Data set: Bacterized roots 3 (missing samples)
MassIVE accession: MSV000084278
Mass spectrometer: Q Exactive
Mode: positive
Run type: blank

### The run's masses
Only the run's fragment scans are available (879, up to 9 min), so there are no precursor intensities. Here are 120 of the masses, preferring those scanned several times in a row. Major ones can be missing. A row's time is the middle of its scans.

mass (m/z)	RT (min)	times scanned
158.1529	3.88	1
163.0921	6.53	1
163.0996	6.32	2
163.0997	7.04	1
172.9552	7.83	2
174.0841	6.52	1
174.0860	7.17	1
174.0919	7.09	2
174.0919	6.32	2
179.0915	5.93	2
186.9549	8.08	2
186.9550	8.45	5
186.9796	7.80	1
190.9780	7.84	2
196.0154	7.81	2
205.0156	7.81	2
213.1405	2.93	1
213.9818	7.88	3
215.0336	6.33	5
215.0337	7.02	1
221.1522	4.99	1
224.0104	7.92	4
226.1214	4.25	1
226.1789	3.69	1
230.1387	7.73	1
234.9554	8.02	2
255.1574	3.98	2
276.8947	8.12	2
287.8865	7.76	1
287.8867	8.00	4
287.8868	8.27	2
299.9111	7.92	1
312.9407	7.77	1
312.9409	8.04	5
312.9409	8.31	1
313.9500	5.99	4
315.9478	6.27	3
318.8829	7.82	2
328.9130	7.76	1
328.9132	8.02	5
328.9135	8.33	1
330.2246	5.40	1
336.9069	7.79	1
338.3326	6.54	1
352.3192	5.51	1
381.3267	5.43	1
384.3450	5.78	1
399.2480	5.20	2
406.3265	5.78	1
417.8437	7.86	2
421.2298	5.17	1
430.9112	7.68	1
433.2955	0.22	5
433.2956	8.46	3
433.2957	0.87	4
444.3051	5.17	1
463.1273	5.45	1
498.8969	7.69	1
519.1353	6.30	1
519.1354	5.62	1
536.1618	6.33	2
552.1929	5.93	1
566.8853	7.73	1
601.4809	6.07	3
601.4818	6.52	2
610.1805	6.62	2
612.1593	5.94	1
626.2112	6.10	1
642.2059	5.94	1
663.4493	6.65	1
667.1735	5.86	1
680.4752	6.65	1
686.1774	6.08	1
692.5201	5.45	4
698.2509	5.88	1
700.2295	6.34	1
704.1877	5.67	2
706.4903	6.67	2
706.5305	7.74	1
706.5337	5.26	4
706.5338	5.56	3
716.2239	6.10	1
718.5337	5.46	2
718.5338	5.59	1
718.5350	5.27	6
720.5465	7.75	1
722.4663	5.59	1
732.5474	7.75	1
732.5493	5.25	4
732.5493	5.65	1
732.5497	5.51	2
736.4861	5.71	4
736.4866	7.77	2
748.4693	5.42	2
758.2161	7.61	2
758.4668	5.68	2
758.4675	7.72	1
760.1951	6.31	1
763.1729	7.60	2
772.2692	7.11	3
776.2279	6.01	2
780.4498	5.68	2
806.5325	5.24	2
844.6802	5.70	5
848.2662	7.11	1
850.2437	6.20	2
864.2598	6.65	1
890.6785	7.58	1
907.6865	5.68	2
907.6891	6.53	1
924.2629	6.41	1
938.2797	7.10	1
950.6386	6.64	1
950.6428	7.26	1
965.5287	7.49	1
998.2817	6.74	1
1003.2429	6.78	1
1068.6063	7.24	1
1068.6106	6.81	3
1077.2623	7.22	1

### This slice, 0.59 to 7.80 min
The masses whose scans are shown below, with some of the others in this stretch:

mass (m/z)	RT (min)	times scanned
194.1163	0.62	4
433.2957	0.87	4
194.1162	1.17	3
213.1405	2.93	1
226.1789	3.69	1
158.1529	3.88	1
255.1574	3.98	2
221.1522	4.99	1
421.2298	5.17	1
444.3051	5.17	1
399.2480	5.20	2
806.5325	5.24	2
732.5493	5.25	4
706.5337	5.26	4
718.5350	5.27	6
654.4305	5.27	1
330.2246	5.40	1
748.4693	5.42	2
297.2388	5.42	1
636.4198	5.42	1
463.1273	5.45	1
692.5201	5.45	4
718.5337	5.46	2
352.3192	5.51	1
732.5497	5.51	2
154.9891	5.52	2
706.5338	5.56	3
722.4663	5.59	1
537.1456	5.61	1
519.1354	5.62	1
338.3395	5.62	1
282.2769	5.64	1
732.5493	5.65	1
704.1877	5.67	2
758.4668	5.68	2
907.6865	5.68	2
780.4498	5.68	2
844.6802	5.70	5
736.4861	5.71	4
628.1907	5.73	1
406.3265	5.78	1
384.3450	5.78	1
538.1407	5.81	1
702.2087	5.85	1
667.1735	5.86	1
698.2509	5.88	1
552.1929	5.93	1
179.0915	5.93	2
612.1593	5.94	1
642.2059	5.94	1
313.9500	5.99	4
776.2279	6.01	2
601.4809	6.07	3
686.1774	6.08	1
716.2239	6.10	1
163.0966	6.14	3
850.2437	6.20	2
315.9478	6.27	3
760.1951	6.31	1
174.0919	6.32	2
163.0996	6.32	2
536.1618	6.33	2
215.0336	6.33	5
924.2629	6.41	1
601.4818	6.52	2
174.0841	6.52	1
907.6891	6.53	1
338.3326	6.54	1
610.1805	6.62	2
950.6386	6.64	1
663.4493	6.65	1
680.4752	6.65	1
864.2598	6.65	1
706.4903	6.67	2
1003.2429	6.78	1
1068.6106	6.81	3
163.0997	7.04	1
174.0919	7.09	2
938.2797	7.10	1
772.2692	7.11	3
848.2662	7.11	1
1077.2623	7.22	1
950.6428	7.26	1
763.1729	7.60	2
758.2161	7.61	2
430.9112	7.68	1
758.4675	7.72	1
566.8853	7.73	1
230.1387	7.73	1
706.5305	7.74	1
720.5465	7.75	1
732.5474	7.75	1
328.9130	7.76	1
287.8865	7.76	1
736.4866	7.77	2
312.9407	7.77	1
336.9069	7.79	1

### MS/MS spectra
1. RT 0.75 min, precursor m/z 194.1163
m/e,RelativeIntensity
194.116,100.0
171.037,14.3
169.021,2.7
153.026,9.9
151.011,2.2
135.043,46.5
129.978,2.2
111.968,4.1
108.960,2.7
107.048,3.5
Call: Ion formula C11H16NO2+; adduct and structure open.
Annotated peaks:
- 194.116: C11H16NO2+ precursor
- 135.043: C8H7O2+ (loss of C3H9N)
- 107.048: C7H7O+ (loss of C4H9NO)

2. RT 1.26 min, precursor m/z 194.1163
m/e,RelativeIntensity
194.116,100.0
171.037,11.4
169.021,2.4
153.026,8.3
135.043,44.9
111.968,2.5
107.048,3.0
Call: Ion formula C11H16NO2+; adduct and structure open.
Annotated peaks:
- 194.116: C11H16NO2+ precursor
- 135.043: C8H7O2+ (loss of C3H9N)
- 107.048: C7H7O+ (loss of C4H9NO)

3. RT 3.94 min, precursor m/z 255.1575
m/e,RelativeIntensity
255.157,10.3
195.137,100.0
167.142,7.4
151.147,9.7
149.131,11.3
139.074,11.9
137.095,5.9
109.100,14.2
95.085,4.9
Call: C14H23O4+; most likely C14H22O4 as [M+H]+. No structure assigned.
Annotated peaks:
- 255.157: C14H23O4+ precursor
- 195.137: C12H19O2+ (loss of C2H4O2)
- 167.142: C11H19O+ (loss of C3H4O3)
- 151.147: C11H19+
- 149.131: C11H17+
- 139.074: C8H11O2+
- 137.095: C9H13O+
- 109.100: C8H13+
- 95.085: C7H11+

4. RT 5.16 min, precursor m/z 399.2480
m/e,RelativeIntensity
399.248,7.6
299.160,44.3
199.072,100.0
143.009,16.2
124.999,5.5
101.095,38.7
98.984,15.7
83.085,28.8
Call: [M+H]+, C18H39O7P, CCCCOCCOP(=O)(OCCOCCCC)OCCOCCCC, Tri(butoxyethyl)phosphate [level 2]. (Organic acids and derivatives > Organic phosphoric acids and derivatives).
Annotated peaks:
- 399.248: C18H40O7P+ precursor
- 299.160: C12H28O6P+
- 199.072: C6H16O5P+
- 143.009: C2H8O5P+
- 124.999: C2H6O4P+
- 101.095: C6H13O+
- 98.984: H4O4P+
- 83.085: C6H11+

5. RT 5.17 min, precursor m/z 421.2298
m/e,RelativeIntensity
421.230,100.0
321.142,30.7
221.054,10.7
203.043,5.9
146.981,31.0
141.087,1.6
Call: Appears at about the same time as scan 4, and together they fit one molecule, C18H39O7P, as [M+H]+ there and [M+Na]+ here. The ion is then C18H39NaO7P+.
Annotated peaks:
- 421.230: C18H39NaO7P+ precursor
- 321.142: C12H27NaO6P+
- 221.054: C6H15NaO5P+
- 203.043: C6H13NaO4P+
- 146.981: C2H5NaO4P+
- 141.087: C6H14NaO2+
Possible structures for C18H39O7P [M+Na]+ (probability):
- 0.17 Tri(butoxyethyl)phosphate, CCCCOCCOP(=O)(OCCOCCCC)OCCOCCCC
- 0.83 other

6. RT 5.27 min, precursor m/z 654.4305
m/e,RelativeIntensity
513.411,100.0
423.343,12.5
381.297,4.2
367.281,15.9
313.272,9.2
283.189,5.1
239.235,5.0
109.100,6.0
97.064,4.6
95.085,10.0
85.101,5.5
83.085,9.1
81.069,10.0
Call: Best ion formula, uncertain: C32H65NO10P+.
Annotated peaks:
- 513.411: C30H57O6+
- 423.343: C26H47O4+
- 381.297: C23H41O4+
- 367.281: C22H39O4+
- 313.272: C19H37O3+
- 283.189: C16H27O4+
- 239.235: C16H31O+
- 109.100: C8H13+
- 97.064: C6H9O+
- 95.085: C7H11+
- 85.101: C6H13+
- 83.085: C6H11+
- 81.069: C6H9+

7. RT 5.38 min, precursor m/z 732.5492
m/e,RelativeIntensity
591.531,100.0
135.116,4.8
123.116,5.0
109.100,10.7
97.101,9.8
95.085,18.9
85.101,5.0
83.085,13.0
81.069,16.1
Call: Lipid: PE 35:1 (C40H78NO8P, [M+H]+).
Annotated peaks:
- 591.531: C38H71O4+
- 135.116: C10H15+
- 123.116: C9H15+
- 109.100: C8H13+
- 97.101: C7H13+
- 95.085: C7H11+
- 85.101: C6H13+
- 83.085: C6H11+
- 81.069: C6H9+

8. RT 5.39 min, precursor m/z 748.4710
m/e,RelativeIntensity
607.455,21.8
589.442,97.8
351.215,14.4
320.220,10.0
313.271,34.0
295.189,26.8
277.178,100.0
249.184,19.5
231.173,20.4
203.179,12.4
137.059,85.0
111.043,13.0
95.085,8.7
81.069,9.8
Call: Best ion formula, uncertain: C38H71NO11P+.
Annotated peaks:
- 607.455: C36H63O7+
- 589.442: C36H61O6+
- 351.215: C20H31O5+
- 320.220: C19H30NO3+
- 313.271: C19H37O3+
- 295.189: C17H27O4+
- 277.178: C17H25O3+
- 249.184: C16H25O2+
- 231.173: C16H23O+
- 203.179: C15H23+
- 137.059: C8H9O2+
- 111.043: C6H7O2+
- 95.085: C7H11+
- 81.069: C6H9+

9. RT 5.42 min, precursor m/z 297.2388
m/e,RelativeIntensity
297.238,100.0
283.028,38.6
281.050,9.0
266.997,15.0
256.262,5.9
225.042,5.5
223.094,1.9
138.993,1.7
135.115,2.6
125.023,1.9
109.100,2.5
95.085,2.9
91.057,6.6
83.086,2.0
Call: Low-mass fragments fit 95.085 C7H11+, 83.086 C6H11+.

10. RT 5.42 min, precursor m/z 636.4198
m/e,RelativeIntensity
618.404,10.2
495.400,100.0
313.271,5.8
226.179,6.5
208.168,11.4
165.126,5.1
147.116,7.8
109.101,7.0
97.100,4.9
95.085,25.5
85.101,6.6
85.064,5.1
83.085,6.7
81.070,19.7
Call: A weak lead: PE 27:1;O, C32H62NO9P, [M+H]+.
Annotated peaks:
- 495.400: C30H55O5+
- 313.271: C19H37O3+
- 226.179: C13H24NO2+
- 208.168: C13H22NO+
- 165.126: C11H17O+
- 147.116: C11H15+
- 109.101: C8H13+
- 97.100: C7H13+
- 95.085: C7H11+
- 85.101: C6H13+
- 85.064: C5H9O+
- 83.085: C6H11+
- 81.070: C6H9+

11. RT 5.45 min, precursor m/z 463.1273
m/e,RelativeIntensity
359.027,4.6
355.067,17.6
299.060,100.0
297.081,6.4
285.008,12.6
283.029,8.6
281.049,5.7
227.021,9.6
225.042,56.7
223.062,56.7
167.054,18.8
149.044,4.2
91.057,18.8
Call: Reads as siloxane background ion.

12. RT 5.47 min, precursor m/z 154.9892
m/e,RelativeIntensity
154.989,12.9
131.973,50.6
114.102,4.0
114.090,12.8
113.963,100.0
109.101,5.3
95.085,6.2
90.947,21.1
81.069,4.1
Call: Reads as iron adduct ion (FeC4H7N2O+).

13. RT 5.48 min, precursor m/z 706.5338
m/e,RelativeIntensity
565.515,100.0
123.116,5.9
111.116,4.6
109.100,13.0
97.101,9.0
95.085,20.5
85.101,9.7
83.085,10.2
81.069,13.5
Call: PE 33:0, C38H76NO8P, [M+H]+; phosphatidylethanolamine by its class-specific fragments.
Annotated peaks:
- 565.515: C36H69O4+
- 123.116: C9H15+
- 111.116: C8H15+
- 109.100: C8H13+
- 97.101: C7H13+
- 95.085: C7H11+
- 85.101: C6H13+
- 83.085: C6H11+
- 81.069: C6H9+

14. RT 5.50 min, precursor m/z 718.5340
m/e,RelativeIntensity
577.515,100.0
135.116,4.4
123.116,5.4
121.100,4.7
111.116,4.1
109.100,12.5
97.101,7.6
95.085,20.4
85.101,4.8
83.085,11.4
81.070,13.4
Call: Fragments are those of a phosphatidylethanolamine. Mass fits PE 34:1, C39H76NO8P, as [M+H]+.
Annotated peaks:
- 577.515: C37H69O4+
- 135.116: C10H15+
- 123.116: C9H15+
- 121.100: C9H13+
- 111.116: C8H15+
- 109.100: C8H13+
- 97.101: C7H13+
- 95.085: C7H11+
- 85.101: C6H13+
- 83.085: C6H11+
- 81.070: C6H9+

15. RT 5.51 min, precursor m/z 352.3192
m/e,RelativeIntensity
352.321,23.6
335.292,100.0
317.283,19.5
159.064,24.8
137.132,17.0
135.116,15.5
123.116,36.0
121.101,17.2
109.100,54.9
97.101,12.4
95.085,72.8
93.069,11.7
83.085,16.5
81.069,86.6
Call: A weak lead: FA 22:3, C22H38O2, [M+NH4]+.
Annotated peaks:
- 352.321: C22H42NO2+ precursor
- 335.292: C22H39O2+ (loss of NH3)
- 317.283: C22H37O+ (loss of H2O + NH3)
- 137.132: C10H17+
- 135.116: C10H15+
- 123.116: C9H15+
- 121.101: C9H13+
- 109.100: C8H13+
- 97.101: C7H13+
- 95.085: C7H11+
- 93.069: C7H9+
- 83.085: C6H11+
- 81.069: C6H9+

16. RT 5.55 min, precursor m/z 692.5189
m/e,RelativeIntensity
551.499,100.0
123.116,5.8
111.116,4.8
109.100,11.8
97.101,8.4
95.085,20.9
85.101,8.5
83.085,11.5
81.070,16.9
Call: Lipid: PE 32:0 (C37H74NO8P, [M+H]+). Sum composition; the individual chains are not resolved.
Annotated peaks:
- 551.499: C35H67O4+
- 123.116: C9H15+
- 111.116: C8H15+
- 109.100: C8H13+
- 97.101: C7H13+
- 95.085: C7H11+
- 85.101: C6H13+
- 83.085: C6H11+
- 81.070: C6H9+

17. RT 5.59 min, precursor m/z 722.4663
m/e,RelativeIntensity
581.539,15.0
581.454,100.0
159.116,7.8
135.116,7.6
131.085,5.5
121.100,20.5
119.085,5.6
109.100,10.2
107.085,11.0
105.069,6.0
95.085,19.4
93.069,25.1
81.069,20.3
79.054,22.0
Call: Best ion formula, uncertain: C40H69NO8P+.
Annotated peaks:
- 581.454: C38H61O4+
- 159.116: C12H15+
- 135.116: C10H15+
- 131.085: C10H11+
- 121.100: C9H13+
- 119.085: C9H11+
- 109.100: C8H13+
- 107.085: C8H11+
- 105.069: C8H9+
- 95.085: C7H11+
- 93.069: C7H9+
- 81.069: C6H9+
- 79.054: C6H7+

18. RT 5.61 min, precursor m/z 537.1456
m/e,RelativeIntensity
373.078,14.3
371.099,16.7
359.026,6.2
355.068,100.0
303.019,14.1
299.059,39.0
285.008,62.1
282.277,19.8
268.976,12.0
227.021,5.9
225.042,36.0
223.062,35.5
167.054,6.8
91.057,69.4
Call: Reads as siloxane background ion.

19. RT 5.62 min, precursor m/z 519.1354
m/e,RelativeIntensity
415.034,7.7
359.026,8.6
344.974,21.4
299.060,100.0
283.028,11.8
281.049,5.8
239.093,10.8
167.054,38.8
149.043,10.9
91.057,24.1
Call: Reads as siloxane background ion.

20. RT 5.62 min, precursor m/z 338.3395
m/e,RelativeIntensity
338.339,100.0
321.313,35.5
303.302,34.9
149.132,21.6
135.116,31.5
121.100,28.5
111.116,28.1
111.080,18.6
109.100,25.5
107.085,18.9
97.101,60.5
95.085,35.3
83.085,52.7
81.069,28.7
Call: C22H44NO+; most likely C22H43NO as [M+H]+. No structure assigned. Class: Fatty Acyls.
Annotated peaks:
- 338.339: C22H44NO+ precursor
- 321.313: C22H41O+ (loss of NH3)
- 303.302: C22H39+ (loss of H2O + NH3)
- 149.132: C11H17+
- 135.116: C10H15+
- 121.100: C9H13+
- 111.116: C8H15+
- 111.080: C7H11O+
- 109.100: C8H13+
- 107.085: C8H11+
- 97.101: C7H13+
- 95.085: C7H11+
- 83.085: C6H11+
- 81.069: C6H9+

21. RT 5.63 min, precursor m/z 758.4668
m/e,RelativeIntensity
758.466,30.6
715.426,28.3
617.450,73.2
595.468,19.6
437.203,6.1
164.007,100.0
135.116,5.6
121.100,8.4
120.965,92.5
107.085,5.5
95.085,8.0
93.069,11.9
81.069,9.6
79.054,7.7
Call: C41H70NNaO8P+; most likely C41H70NO8P as [M+Na]+. No structure assigned. Class: Glycerophospholipids.
Annotated peaks:
- 758.466: C41H70NNaO8P+ precursor
- 715.426: C39H65NaO8P+ (loss of C2H5N)
- 617.450: C39H62NaO4+
- 164.007: C2H8NNaO4P+
- 135.116: C10H15+
- 121.100: C9H13+
- 107.085: C8H11+
- 95.085: C7H11+
- 93.069: C7H9+
- 81.069: C6H9+
- 79.054: C6H7+

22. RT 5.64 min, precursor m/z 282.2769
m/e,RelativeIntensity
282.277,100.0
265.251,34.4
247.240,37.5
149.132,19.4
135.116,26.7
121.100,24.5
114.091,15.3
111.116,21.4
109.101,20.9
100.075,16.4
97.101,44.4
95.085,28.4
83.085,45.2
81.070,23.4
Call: Lipid FA 18:1 amide (C18H35NO, [M+H]+), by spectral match. (fatty acid amide).
Annotated peaks:
- 282.277: C18H36NO+ precursor
- 265.251: C18H33O+ (loss of NH3)
- 247.240: C18H31+ (loss of H2O + NH3)
- 149.132: C11H17+
- 135.116: C10H15+
- 121.100: C9H13+
- 114.091: C6H12NO+
- 111.116: C8H15+
- 109.101: C8H13+
- 100.075: C5H10NO+
- 97.101: C7H13+
- 95.085: C7H11+
- 83.085: C6H11+
- 81.070: C6H9+

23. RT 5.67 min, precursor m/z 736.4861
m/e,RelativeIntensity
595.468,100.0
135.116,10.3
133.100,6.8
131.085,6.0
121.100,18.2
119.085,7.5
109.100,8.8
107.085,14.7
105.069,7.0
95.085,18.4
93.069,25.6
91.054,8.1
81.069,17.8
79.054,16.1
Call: Appears at about the same time as scan 21, and the two masses fit one molecule, C41H70NO8P, as [M+Na]+ there and [M+H]+ here. PE 36:6, C41H70NO8P, [M+H]+; phosphatidylethanolamine by its class-specific fragments.
Annotated peaks:
- 595.468: C39H63O4+
- 135.116: C10H15+
- 133.100: C10H13+
- 131.085: C10H11+
- 121.100: C9H13+
- 119.085: C9H11+
- 109.100: C8H13+
- 107.085: C8H11+
- 105.069: C8H9+
- 95.085: C7H11+
- 93.069: C7H9+
- 91.054: C7H7+
- 81.069: C6H9+
- 79.054: C6H7+

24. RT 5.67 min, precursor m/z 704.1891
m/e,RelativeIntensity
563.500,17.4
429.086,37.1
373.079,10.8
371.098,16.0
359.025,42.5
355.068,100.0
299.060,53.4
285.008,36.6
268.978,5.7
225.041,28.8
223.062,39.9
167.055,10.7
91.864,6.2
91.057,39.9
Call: Reads as siloxane background ion.

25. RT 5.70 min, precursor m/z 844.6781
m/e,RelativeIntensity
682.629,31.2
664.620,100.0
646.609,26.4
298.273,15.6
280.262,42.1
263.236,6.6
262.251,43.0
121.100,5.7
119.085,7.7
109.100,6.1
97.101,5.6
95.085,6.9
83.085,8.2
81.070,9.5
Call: C48H94NO10+; most likely C48H93NO10 as [M+H]+. No structure assigned. Class: Sphingolipids.
Annotated peaks:
- 682.629: C42H84NO5+
- 664.620: C42H82NO4+
- 646.609: C42H80NO3+
- 298.273: C18H36NO2+
- 280.262: C18H34NO+
- 263.236: C18H31O+
- 262.251: C18H32N+
- 121.100: C9H13+
- 119.085: C9H11+
- 109.100: C8H13+
- 97.101: C7H13+
- 95.085: C7H11+
- 83.085: C6H11+
- 81.070: C6H9+

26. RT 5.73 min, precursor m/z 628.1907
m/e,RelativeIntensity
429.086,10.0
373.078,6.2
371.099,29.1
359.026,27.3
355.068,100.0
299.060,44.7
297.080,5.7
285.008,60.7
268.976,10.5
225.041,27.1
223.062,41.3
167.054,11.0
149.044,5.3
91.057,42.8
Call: Reads as siloxane background ion.

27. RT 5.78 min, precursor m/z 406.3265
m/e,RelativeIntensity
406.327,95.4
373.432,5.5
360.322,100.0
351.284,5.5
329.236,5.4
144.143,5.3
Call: C23H45NNaO3+; most likely C23H45NO3 as [M+Na]+. No structure assigned. This ion alone may not settle the call.
Annotated peaks:
- 406.327: C23H45NNaO3+ precursor
- 360.322: C22H43NNaO+ (loss of CH2O2)
- 351.284: C20H40NaO3+ (loss of C3H5N)

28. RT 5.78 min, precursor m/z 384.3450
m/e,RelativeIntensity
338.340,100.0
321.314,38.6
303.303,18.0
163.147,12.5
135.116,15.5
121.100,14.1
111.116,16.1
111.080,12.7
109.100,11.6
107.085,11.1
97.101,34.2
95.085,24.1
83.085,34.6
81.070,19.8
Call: Comes out with scan 27, and the two masses fit one molecule, C23H45NO3, as [M+Na]+ there and [M+H]+ here. The ion is then C23H46NO3+.
Annotated peaks:
- 338.340: C22H44NO+ (loss of CH2O2)
- 321.314: C22H41O+ (loss of CH5NO2)
- 303.303: C22H39+
- 163.147: C12H19+
- 135.116: C10H15+
- 121.100: C9H13+
- 111.116: C8H15+
- 111.080: C7H11O+
- 109.100: C8H13+
- 107.085: C8H11+
- 97.101: C7H13+
- 95.085: C7H11+
- 83.085: C6H11+
- 81.070: C6H9+
Possible structures for C23H45NO3 [M+H]+ (probability):
- 0.14 23-amino-23-oxotricosanoic acid, NC(=O)CCCCCCCCCCCCCCCCCCCCCC(=O)O
- 0.86 other

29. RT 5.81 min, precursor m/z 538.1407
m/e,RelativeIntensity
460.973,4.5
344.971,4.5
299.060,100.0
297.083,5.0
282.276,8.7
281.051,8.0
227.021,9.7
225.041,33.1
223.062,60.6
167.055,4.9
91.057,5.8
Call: Reads as siloxane background ion.

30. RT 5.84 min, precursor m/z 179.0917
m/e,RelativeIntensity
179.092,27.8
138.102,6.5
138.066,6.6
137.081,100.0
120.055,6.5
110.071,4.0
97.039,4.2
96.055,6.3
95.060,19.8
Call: Ion formula C8H11N4O+; adduct and structure open.
Annotated peaks:
- 179.092: C8H11N4O+ precursor
- 138.066: C6H8N3O+ (loss of C2H3N)
- 137.081: C6H9N4+ (loss of C2H2O)
- 120.055: C6H6N3+ (loss of C2H5NO)
- 110.071: C5H8N3+ (loss of C3H3NO)
- 97.039: C4H5N2O+ (loss of C4H6N2)
- 96.055: C4H6N3+ (loss of C4H5NO)
- 95.060: C5H7N2+ (loss of C3H4N2O)

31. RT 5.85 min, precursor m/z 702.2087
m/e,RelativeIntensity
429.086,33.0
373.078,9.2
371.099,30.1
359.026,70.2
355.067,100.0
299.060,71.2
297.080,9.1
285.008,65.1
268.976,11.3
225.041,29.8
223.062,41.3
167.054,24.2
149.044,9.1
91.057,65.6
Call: Reads as siloxane background ion.

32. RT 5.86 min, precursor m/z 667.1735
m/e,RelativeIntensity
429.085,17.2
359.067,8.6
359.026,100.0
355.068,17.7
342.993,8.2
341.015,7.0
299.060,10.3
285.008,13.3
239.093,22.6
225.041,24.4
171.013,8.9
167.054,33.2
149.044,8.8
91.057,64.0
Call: Reads as siloxane background ion.

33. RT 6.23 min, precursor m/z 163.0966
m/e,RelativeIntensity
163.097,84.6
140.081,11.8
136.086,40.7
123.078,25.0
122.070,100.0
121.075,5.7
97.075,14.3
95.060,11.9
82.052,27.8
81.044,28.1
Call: Ion formula C8H11N4+; adduct and structure open.
Annotated peaks:
- 163.097: C8H11N4+ precursor
- 136.086: C7H10N3+ (loss of HCN)
- 123.078: C6H9N3+•
- 122.070: C6H8N3+ (loss of C2H3N)
- 121.075: C7H9N2+ (loss of CH2N2)
- 97.075: C5H9N2+ (loss of C3H2N2)
- 95.060: C5H7N2+ (loss of C3H4N2)
- 81.044: C4H5N2+ (loss of C4H6N2)

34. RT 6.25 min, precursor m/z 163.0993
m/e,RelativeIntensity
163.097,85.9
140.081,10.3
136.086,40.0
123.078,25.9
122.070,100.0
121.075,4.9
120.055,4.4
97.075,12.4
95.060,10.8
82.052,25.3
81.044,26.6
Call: Ion formula C8H11N4+; adduct and structure open.
Annotated peaks:
- 163.097: C8H11N4+ precursor
- 136.086: C7H10N3+ (loss of HCN)
- 123.078: C6H9N3+•
- 122.070: C6H8N3+ (loss of C2H3N)
- 121.075: C7H9N2+ (loss of CH2N2)
- 120.055: C6H6N3+ (loss of C2H5N)
- 97.075: C5H9N2+ (loss of C3H2N2)
- 95.060: C5H7N2+ (loss of C3H4N2)
- 81.044: C4H5N2+ (loss of C4H6N2)

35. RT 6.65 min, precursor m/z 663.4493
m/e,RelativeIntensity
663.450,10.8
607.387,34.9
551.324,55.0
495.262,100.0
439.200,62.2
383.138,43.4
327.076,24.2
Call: [M+H]+ of Tris(2,4-di-tert-butylphenyl)phosphate (C42H63O4P); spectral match. CC(C)(C)c1ccc(OP(=O)(Oc2ccc(C(C)(C)C)cc2C(C)(C)C)Oc2ccc(C(C)(C)C)cc2C(C)(C)C)c(C(C)(C)C)c1. Class: Organic phosphoric acids and derivatives.
Annotated peaks:
- 663.450: C42H64O4P+ precursor
- 607.387: C38H56O4P+ (loss of C4H8)
- 551.324: C34H48O4P+
- 495.262: C30H40O4P+
- 439.200: C26H32O4P+
- 383.138: C22H24O4P+

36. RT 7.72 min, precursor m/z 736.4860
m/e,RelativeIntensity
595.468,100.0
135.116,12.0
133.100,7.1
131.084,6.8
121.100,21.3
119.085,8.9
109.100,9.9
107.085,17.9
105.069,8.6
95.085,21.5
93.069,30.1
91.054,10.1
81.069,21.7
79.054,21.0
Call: Fragments are those of a phosphatidylethanolamine. Mass fits PE 36:6, C41H70NO8P, as [M+H]+.
Annotated peaks:
- 595.468: C39H63O4+
- 135.116: C10H15+
- 133.100: C10H13+
- 131.084: C10H11+
- 121.100: C9H13+
- 119.085: C9H11+
- 109.100: C8H13+
- 107.085: C8H11+
- 105.069: C8H9+
- 95.085: C7H11+
- 93.069: C7H9+
- 91.054: C7H7+
- 81.069: C6H9+
- 79.054: C6H7+

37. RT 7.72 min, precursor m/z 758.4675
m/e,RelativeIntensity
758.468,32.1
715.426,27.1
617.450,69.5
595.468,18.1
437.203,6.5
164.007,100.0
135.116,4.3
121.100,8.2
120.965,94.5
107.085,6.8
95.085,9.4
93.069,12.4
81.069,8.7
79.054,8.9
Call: Comes out with scan 36, and together they fit one molecule, C41H70NO8P, as [M+H]+ there and [M+Na]+ here. That would make the ion C41H70NNaO8P+.
Annotated peaks:
- 758.468: C41H70NNaO8P+ precursor
- 715.426: C39H65NaO8P+ (loss of C2H5N)
- 617.450: C39H62NaO4+
- 437.203: C21H35NaO6P+
- 164.007: C2H8NNaO4P+
- 135.116: C10H15+
- 121.100: C9H13+
- 107.085: C8H11+
- 95.085: C7H11+
- 93.069: C7H9+
- 81.069: C6H9+
- 79.054: C6H7+

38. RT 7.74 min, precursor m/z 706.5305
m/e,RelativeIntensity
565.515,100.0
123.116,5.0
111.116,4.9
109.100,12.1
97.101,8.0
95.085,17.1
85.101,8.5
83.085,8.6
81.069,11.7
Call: Level 3: PE 33:0 | C38H76NO8P | [M+H]+.
Annotated peaks:
- 565.515: C36H69O4+
- 123.116: C9H15+
- 111.116: C8H15+
- 109.100: C8H13+
- 97.101: C7H13+
- 95.085: C7H11+
- 85.101: C6H13+
- 83.085: C6H11+
- 81.069: C6H9+

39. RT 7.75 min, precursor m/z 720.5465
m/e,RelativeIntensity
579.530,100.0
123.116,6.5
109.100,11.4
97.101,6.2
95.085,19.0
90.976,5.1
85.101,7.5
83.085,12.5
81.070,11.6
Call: Fragments are those of a phosphatidylethanolamine. Mass fits PE 34:0, C39H78NO8P, as [M+H]+.
Annotated peaks:
- 579.530: C37H71O4+
- 123.116: C9H15+
- 109.100: C8H13+
- 97.101: C7H13+
- 95.085: C7H11+
- 85.101: C6H13+
- 83.085: C6H11+
- 81.070: C6H9+

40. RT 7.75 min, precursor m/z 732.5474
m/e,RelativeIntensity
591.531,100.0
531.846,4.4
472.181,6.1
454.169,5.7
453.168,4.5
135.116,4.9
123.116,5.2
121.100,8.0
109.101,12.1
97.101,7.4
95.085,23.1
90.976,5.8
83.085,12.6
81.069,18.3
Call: [M+H]+ of PE 35:1, C40H78NO8P (rule-based lipid annotation).
Annotated peaks:
- 591.531: C38H71O4+
- 135.116: C10H15+
- 123.116: C9H15+
- 121.100: C9H13+
- 109.101: C8H13+
- 97.101: C7H13+
- 95.085: C7H11+
- 83.085: C6H11+
- 81.069: C6H9+

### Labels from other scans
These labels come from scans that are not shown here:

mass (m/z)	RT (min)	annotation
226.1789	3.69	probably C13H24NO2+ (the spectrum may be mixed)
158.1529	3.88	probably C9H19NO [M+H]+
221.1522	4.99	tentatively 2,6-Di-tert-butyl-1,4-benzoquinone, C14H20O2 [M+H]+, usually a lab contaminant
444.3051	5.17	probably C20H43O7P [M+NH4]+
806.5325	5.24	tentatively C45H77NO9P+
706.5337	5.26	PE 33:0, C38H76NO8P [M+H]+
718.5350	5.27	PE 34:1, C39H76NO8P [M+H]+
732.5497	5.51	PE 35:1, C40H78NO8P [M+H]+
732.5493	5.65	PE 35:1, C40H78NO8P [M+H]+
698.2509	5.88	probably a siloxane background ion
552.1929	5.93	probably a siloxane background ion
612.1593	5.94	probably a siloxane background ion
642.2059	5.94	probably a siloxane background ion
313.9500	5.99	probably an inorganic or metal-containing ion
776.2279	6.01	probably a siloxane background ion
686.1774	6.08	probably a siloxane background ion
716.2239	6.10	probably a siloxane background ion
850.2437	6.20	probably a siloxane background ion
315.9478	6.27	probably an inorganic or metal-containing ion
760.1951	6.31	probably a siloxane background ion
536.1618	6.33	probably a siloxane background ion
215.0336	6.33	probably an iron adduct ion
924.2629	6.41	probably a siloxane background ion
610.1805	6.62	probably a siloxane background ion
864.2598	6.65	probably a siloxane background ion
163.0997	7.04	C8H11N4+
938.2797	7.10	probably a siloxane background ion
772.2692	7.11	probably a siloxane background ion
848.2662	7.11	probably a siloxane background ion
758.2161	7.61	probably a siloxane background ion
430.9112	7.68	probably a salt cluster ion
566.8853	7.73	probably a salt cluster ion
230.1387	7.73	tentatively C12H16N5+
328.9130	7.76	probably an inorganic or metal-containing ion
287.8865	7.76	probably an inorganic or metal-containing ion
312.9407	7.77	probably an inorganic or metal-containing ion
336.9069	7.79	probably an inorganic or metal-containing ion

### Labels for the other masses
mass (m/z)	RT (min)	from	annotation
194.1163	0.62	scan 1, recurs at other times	C11H16NO2+ (perhaps background, or a peak's tail)
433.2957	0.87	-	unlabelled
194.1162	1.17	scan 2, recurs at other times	C11H16NO2+ (perhaps background, or a peak's tail)
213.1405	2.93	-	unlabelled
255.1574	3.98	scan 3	probably C14H22O4 [M+H]+
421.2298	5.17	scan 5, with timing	probably [M+Na]+ of the molecule that gives 399.2480 (putatively Tri(butoxyethyl)phosphate), usually a lab contaminant
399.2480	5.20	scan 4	putatively Tri(butoxyethyl)phosphate, C18H39O7P [M+H]+, usually a lab contaminant
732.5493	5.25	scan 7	PE 35:1, C40H78NO8P [M+H]+
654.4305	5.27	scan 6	tentatively C32H65NO10P+
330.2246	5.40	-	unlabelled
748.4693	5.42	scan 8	tentatively C38H71NO11P+
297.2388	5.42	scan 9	unlabelled
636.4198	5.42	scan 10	tentatively PE 27:1;O, C32H62NO9P [M+H]+
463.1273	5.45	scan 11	probably a siloxane background ion
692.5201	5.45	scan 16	PE 32:0, C37H74NO8P [M+H]+
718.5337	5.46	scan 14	PE 34:1, C39H76NO8P [M+H]+
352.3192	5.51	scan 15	tentatively FA 22:3, C22H38O2 [M+NH4]+
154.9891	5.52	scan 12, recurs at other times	probably an iron adduct ion (perhaps background, or a peak's tail)
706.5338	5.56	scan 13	PE 33:0, C38H76NO8P [M+H]+
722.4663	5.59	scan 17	tentatively C40H69NO8P+
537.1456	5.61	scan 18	probably a siloxane background ion
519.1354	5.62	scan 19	probably a siloxane background ion
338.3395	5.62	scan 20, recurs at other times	probably C22H43NO [M+H]+ (perhaps background, or a peak's tail)
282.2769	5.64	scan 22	putatively FA 18:1 amide, C18H35NO [M+H]+, usually a lab contaminant
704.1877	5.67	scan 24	probably a siloxane background ion
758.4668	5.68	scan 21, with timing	probably [M+Na]+ of the molecule that gives 736.4861 (PE 36:6)
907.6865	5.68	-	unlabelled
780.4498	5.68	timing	probably [M+2Na-H]+ of the molecule that gives 736.4861 (PE 36:6)
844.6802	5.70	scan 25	probably C48H93NO10 [M+H]+
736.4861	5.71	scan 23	PE 36:6, C41H70NO8P [M+H]+
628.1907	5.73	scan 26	probably a siloxane background ion
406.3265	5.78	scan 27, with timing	probably [M+Na]+ of the molecule that gives 384.3450 (C23H45NO3)
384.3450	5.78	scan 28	probably C23H45NO3 [M+H]+
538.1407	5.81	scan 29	probably a siloxane background ion
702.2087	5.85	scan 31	probably a siloxane background ion
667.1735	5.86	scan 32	probably a siloxane background ion
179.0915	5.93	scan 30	C8H11N4O+
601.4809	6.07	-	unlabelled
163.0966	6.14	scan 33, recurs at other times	C8H11N4+ (perhaps background, or a peak's tail)
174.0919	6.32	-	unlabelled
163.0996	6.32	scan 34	C8H11N4+
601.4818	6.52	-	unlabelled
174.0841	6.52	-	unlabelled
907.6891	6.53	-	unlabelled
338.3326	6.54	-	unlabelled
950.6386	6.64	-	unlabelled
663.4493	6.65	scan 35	putatively Tris(2,4-di-tert-butylphenyl)phosphate, C42H63O4P [M+H]+, usually a lab contaminant
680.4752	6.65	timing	probably [M+NH4]+ of the molecule that gives 663.4493 (putatively Tris(2,4-di-tert-butylphenyl)phosphate), usually a lab contaminant
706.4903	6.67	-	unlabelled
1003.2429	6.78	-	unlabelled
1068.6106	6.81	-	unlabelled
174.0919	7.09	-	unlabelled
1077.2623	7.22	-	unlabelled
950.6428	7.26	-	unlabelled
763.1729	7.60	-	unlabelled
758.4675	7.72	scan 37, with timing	probably [M+Na]+ of the molecule that gives 736.4866 (PE 36:6)
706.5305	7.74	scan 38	PE 33:0, C38H76NO8P [M+H]+
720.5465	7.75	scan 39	PE 34:0, C39H78NO8P [M+H]+
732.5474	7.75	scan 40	PE 35:1, C40H78NO8P [M+H]+
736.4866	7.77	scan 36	PE 36:6, C41H70NO8P [M+H]+

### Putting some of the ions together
- At 5.20 min, 2 masses probably come from one molecule, putatively Tri(butoxyethyl)phosphate (C18H39O7P), usually a lab contaminant: 399.2480 [M+H]+ and 421.2298 [M+Na]+.
- At 5.71 min, 3 masses probably come from one molecule, PE 36:6 (C41H70NO8P): 736.4861 [M+H]+, 758.4668 [M+Na]+ and 780.4498 [M+2Na-H]+.
- At 5.78 min, 2 masses probably come from one molecule, C23H45NO3: 384.3450 [M+H]+ and 406.3265 [M+Na]+.
- At 6.65 min, 2 masses probably come from one molecule, putatively Tris(2,4-di-tert-butylphenyl)phosphate (C42H63O4P), usually a lab contaminant: 663.4493 [M+H]+ and 680.4752 [M+NH4]+.
- At 7.77 min, 2 masses probably come from one molecule, PE 36:6 (C41H70NO8P): 736.4866 [M+H]+ and 758.4675 [M+Na]+.